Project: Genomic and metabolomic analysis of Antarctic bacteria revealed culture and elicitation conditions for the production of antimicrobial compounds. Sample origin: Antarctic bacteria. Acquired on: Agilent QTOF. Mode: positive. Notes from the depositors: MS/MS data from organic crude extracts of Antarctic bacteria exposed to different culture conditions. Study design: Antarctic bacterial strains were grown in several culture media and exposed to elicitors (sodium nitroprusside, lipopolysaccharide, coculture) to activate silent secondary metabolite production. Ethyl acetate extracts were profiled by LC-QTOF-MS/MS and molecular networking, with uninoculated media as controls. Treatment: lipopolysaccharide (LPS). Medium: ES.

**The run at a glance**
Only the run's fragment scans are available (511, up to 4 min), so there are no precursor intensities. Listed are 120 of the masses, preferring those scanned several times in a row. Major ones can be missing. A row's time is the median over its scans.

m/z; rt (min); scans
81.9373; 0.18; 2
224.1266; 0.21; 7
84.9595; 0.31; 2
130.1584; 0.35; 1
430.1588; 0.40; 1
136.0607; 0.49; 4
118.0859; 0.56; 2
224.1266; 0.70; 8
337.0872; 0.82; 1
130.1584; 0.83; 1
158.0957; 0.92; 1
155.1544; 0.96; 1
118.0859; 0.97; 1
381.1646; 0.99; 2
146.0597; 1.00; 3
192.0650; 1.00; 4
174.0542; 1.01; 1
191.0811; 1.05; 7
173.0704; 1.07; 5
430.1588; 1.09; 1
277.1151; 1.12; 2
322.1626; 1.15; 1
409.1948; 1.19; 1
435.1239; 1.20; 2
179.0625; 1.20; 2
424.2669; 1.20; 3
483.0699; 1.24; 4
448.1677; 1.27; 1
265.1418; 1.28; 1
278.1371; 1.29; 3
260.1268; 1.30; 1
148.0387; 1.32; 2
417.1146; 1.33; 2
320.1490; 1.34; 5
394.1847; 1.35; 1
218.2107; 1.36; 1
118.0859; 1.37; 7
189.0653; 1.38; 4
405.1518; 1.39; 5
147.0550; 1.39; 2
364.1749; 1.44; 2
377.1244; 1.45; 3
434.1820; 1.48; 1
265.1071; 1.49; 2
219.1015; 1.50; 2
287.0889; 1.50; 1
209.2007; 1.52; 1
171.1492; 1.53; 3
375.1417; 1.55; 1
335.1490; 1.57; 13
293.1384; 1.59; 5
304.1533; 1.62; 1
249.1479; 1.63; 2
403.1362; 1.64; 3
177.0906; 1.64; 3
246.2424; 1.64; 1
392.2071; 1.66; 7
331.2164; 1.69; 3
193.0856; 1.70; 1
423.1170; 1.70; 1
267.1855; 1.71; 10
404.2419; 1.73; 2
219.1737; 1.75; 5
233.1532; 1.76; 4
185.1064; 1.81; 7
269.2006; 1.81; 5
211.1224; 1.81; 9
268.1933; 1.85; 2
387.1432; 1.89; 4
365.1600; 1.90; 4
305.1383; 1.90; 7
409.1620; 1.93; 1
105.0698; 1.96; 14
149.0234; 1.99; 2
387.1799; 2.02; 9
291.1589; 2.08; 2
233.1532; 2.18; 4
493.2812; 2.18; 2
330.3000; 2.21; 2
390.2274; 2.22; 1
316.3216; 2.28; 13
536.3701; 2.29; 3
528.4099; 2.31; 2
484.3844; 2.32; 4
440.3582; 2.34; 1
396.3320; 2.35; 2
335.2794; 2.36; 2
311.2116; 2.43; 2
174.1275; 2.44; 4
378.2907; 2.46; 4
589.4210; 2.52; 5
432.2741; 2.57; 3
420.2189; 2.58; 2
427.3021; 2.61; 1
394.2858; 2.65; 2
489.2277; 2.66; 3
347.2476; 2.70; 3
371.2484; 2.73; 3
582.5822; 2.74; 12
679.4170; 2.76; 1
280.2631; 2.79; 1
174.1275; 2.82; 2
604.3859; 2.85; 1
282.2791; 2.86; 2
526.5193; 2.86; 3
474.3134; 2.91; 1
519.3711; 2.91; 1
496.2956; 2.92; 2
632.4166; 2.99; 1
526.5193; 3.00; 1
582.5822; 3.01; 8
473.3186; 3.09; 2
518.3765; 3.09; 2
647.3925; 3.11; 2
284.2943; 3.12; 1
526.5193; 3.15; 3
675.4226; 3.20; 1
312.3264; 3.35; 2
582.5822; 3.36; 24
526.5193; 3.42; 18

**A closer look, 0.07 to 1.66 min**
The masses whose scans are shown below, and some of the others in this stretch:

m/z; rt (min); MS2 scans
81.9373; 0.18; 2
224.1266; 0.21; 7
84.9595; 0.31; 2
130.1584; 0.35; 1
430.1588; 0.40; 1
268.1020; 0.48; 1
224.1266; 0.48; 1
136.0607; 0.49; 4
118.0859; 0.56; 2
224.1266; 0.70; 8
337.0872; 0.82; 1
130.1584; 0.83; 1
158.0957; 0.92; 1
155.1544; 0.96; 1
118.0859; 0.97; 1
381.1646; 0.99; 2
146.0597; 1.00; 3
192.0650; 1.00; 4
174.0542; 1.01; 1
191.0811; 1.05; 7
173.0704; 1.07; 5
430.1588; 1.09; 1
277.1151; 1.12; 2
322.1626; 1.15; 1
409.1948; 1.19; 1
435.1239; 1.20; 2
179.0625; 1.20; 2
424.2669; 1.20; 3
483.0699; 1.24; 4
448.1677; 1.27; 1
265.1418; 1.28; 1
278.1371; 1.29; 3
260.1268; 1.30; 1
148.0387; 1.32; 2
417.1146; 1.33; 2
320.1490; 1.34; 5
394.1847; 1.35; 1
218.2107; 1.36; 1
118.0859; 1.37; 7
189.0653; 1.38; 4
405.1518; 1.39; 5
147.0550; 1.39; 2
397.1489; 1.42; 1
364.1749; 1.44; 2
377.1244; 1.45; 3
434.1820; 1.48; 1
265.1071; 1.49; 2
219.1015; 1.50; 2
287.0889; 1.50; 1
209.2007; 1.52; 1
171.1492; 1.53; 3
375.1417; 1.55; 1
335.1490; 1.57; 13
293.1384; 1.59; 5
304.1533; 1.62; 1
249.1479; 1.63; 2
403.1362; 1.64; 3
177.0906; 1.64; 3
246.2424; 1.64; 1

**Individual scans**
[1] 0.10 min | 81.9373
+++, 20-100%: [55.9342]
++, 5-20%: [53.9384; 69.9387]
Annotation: Reads as inorganic or metal-containing ion.

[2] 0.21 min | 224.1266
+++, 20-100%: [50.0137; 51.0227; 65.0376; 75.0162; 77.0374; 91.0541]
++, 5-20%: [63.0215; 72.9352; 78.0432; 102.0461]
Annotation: Ion formula C12H18NO3+; adduct and structure open. A better scan would help confirm this.

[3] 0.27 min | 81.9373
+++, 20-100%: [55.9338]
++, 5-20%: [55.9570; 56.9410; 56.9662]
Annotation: Reads as inorganic or metal-containing ion.

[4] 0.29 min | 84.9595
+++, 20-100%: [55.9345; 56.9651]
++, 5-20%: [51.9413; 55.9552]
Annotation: Reads as inorganic or metal-containing ion.

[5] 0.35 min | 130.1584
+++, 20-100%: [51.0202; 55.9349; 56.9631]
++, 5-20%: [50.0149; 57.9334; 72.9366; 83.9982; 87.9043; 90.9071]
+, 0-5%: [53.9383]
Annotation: Best ion formula, uncertain: C8H20N+. A better scan would help confirm this. Some main peaks are unassigned, so the spectrum may be mixed.

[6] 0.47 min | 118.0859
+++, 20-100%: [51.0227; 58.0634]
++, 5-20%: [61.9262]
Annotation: Ion formula C5H12NO2+; adduct and structure open.

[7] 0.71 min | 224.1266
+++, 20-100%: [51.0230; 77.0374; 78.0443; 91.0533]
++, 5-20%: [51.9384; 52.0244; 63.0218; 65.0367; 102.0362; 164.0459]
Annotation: Ion formula C12H18NO3+; adduct and structure open. A better scan would help confirm this.

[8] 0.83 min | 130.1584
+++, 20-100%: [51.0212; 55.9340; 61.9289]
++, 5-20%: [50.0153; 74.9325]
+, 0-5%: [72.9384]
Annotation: Best ion formula, uncertain: C8H20N+. A better scan would help confirm this. Some main peaks are unassigned, so the spectrum may be mixed.

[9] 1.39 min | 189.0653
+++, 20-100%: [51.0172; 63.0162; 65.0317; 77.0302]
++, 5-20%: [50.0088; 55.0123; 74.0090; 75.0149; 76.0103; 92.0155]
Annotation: Ion formula C10H9N2O2+; adduct and structure open. A better scan would help confirm this. Some main peaks are unassigned, so the spectrum may be mixed.

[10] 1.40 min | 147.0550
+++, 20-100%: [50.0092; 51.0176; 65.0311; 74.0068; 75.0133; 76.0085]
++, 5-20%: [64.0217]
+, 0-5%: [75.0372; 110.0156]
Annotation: Ion formula C8H7N2O+; adduct and structure open. A better scan would help confirm this. Some main peaks are unassigned, so the spectrum may be mixed.

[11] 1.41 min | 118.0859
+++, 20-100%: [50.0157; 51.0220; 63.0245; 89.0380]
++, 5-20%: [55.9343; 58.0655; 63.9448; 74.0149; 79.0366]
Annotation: Precursor loses C2H4O2 to 58.0655. Ion formula C5H12NO2+; adduct and structure open. A better scan would help confirm this.

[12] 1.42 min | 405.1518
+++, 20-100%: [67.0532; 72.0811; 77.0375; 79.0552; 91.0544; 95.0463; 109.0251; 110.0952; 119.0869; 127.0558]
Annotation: By mass alone: 91.0544 C7H7+, 79.0552 C6H7+, 72.0811 C4H10N+. Commonly read as 91.0544 (benzyl or tropylium), though other structures fit.

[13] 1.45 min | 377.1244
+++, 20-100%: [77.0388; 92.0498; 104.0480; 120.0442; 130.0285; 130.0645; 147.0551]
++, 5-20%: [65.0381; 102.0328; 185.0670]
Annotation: By mass alone: 92.0498 C6H6N+, 77.0388 C6H5+. Formula candidates: C18H22N2O5P+, score 0.15.

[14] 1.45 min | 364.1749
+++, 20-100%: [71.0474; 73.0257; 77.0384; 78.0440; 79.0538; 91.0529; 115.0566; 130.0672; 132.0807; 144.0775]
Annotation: By mass alone: 132.0807 C9H10N+, 77.0384 C6H5+.

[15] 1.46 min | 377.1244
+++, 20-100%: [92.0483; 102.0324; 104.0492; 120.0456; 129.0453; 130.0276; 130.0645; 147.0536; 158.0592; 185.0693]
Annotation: By mass alone: 104.0492 C7H6N+.

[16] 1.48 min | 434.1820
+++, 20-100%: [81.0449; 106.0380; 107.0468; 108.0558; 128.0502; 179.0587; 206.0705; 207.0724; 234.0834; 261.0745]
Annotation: By mass alone: 81.0449 C4H5N2+.

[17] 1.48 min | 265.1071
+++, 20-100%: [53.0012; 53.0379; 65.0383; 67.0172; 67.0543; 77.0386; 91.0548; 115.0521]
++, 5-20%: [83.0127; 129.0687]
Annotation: C14H17O5+; most likely C14H16O5 as [M+H]+. No structure assigned.

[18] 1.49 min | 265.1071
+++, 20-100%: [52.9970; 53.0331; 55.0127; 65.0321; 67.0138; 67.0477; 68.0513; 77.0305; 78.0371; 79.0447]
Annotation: Ion formula C14H17O5+; adduct and structure open. A better scan would help confirm this. Some main peaks are unassigned, so the spectrum may be mixed.

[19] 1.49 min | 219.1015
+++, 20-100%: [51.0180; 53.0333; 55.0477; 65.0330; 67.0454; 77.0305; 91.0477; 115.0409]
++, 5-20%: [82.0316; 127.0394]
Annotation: Ion formula C13H15O3+; adduct and structure open. A better scan would help confirm this. Some main peaks are unassigned, so the spectrum may be mixed.

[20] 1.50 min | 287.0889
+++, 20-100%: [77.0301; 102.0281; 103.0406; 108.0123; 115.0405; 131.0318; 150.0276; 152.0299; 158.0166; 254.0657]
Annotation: Appears at about the same time as scan 17, and the two masses fit one molecule, C14H16O5, as [M+H]+ there and [M+Na]+ here. So this ion is probably C14H16NaO5+.

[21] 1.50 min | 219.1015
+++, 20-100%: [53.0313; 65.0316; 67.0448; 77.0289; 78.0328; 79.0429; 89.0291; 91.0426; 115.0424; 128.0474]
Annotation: Ion formula C13H15O3+; adduct and structure open. A better scan would help confirm this. Some main peaks are unassigned, so the spectrum may be mixed.

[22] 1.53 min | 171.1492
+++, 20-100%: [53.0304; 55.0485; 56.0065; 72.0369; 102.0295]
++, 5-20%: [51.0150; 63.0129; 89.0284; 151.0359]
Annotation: Ion formula C9H19N2O+; adduct and structure open. A better scan would help confirm this. Some main peaks are unassigned, so the spectrum may be mixed.

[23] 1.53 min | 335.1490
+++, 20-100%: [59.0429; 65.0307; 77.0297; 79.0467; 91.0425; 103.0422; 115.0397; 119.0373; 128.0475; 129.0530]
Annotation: Best ion formula, uncertain: C18H23O6+. A better scan would help confirm this. Some main peaks are unassigned, so the spectrum may be mixed.

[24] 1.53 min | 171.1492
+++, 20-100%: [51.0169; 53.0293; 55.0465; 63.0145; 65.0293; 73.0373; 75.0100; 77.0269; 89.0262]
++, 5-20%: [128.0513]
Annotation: Best ion formula, uncertain: C9H19N2O+. A better scan would help confirm this. Some main peaks are unassigned, so the spectrum may be mixed.

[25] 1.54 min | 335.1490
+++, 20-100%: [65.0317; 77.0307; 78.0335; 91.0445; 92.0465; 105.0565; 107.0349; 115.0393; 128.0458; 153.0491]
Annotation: Best ion formula, uncertain: C18H23O6+. A better scan would help confirm this. Some main peaks are unassigned, so the spectrum may be mixed.

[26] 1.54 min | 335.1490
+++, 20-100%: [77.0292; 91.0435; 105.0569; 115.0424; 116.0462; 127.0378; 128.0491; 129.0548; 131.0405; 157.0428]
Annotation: Best ion formula, uncertain: C18H23O6+. A better scan would help confirm this. Some main peaks are unassigned, so the spectrum may be mixed.

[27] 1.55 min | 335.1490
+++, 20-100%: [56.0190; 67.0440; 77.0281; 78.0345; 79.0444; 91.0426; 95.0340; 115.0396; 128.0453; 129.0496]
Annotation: Best ion formula, uncertain: C18H23O6+. A better scan would help confirm this. Some main peaks are unassigned, so the spectrum may be mixed.

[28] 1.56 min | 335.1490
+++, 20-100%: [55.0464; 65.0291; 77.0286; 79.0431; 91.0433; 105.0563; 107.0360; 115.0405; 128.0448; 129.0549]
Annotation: Best ion formula, uncertain: C18H23O6+. A better scan would help confirm this. Some main peaks are unassigned, so the spectrum may be mixed.

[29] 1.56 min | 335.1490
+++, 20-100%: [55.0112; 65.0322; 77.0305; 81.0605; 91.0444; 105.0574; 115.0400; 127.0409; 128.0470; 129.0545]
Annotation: Best ion formula, uncertain: C18H23O6+. A better scan would help confirm this. Some main peaks are unassigned, so the spectrum may be mixed.

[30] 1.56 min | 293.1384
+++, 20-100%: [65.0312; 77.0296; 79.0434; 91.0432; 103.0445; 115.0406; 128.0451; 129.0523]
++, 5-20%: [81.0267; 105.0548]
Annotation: Best ion formula, uncertain: C16H21O5+. A better scan would help confirm this. Some main peaks are unassigned, so the spectrum may be mixed.

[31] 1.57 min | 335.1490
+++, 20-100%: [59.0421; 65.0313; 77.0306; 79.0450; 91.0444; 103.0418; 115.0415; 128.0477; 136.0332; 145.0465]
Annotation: Best ion formula, uncertain: C18H23O6+. A better scan would help confirm this. Some main peaks are unassigned, so the spectrum may be mixed.

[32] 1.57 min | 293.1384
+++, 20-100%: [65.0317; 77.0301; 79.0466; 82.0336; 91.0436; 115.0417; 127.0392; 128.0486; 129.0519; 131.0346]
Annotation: Best ion formula, uncertain: C16H21O5+. A better scan would help confirm this. Some main peaks are unassigned, so the spectrum may be mixed.

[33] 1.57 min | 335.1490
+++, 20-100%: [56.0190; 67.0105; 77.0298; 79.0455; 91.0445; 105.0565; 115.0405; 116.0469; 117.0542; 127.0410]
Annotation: Best ion formula, uncertain: C18H23O6+. A better scan would help confirm this. Some main peaks are unassigned, so the spectrum may be mixed.

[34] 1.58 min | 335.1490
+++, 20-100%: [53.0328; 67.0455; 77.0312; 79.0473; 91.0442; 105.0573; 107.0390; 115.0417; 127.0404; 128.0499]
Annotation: Best ion formula, uncertain: C18H23O6+. A better scan would help confirm this. Some main peaks are unassigned, so the spectrum may be mixed.

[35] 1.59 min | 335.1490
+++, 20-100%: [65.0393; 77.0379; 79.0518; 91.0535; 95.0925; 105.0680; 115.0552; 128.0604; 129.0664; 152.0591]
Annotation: C18H23O6+; most likely C18H22O6 as [M+H]+. No structure assigned. A better scan would help confirm this.

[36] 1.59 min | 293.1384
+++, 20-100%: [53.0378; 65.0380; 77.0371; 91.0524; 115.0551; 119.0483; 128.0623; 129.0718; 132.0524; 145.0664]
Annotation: Best ion formula, uncertain: C16H21O5+.

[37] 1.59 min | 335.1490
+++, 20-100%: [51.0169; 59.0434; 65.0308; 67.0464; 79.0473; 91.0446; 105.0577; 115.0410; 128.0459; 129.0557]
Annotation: Best ion formula, uncertain: C18H23O6+. A better scan would help confirm this. Some main peaks are unassigned, so the spectrum may be mixed.

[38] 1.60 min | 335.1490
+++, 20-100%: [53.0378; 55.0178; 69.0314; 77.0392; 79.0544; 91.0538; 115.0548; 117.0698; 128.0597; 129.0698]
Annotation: C18H23O6+; most likely C18H22O6 as [M+H]+. No structure assigned. A better scan would help confirm this.

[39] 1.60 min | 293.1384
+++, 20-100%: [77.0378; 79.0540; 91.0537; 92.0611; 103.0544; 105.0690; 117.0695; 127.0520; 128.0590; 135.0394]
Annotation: C16H21O5+; most likely C16H20O5 as [M+H]+. No structure assigned. A better scan would help confirm this.
Structure candidates for C16H20O5 [M+H]+, most likely first:
  Fuscuyne, CC#CC#CC#CCCCOC1OC(C)C(O)C(O)C1O: 0.10
  other: 0.90

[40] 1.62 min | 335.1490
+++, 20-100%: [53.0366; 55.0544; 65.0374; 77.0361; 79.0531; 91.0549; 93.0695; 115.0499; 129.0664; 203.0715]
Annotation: C18H23O6+; most likely C18H22O6 as [M+H]+. No structure assigned. A better scan would help confirm this.

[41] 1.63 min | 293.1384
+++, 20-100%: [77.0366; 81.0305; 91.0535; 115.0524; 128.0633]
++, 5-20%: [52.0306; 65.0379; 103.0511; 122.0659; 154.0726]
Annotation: Best ion formula, uncertain: C16H21O5+.

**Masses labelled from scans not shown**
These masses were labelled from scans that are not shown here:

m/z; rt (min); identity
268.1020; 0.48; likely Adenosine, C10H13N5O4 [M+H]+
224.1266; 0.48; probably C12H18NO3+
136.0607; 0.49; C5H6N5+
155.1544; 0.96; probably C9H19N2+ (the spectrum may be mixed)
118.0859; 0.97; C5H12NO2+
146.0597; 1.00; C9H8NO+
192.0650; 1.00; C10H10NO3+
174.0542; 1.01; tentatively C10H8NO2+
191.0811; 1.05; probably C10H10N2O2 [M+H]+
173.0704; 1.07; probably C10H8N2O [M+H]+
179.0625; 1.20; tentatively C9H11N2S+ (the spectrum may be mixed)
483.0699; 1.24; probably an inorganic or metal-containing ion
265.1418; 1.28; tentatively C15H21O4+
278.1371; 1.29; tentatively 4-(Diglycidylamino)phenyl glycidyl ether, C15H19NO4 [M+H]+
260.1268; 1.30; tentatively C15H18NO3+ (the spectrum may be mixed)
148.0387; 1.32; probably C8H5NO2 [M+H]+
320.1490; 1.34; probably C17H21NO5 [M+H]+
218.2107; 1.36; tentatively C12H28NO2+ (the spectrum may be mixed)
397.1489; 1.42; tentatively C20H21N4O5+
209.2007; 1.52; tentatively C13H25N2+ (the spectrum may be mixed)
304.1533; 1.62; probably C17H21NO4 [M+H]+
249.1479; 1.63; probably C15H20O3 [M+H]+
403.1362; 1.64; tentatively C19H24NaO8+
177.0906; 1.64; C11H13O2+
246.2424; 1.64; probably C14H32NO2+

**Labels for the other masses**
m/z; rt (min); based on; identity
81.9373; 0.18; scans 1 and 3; probably an inorganic or metal-containing ion
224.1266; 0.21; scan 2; probably C12H18NO3+
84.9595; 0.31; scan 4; probably an inorganic or metal-containing ion
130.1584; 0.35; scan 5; tentatively C8H20N+ (the spectrum may be mixed)
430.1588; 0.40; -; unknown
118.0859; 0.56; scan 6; C5H12NO2+
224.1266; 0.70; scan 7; probably C12H18NO3+
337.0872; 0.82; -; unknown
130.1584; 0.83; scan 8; tentatively C8H20N+ (the spectrum may be mixed)
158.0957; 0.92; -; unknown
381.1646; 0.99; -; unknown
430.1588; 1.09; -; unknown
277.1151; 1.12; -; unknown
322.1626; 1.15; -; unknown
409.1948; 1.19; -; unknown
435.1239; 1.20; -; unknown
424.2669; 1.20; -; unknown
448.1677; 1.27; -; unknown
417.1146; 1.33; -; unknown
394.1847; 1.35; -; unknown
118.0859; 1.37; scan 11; probably C5H12NO2+
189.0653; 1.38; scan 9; probably C10H9N2O2+ (the spectrum may be mixed)
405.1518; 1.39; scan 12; unknown
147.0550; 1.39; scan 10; probably C8H7N2O+ (the spectrum may be mixed)
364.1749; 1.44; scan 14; unknown
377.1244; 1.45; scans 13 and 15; unknown
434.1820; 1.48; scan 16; unknown
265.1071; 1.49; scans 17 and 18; probably C14H16O5 [M+H]+
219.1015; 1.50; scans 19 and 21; probably C13H15O3+ (the spectrum may be mixed)
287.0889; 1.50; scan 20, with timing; probably [M+Na]+ of the molecule that gives 265.1071 (C14H16O5)
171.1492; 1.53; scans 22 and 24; probably C9H19N2O+ (the spectrum may be mixed)
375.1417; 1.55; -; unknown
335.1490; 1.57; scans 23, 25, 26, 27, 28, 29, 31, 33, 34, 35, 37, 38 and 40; probably C18H22O6 [M+H]+
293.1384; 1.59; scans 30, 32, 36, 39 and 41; probably C16H20O5 [M+H]+

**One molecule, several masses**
- At 1.49 min, 2 masses probably come from one molecule, C14H16O5: 265.1071 [M+H]+ and 287.0889 [M+Na]+.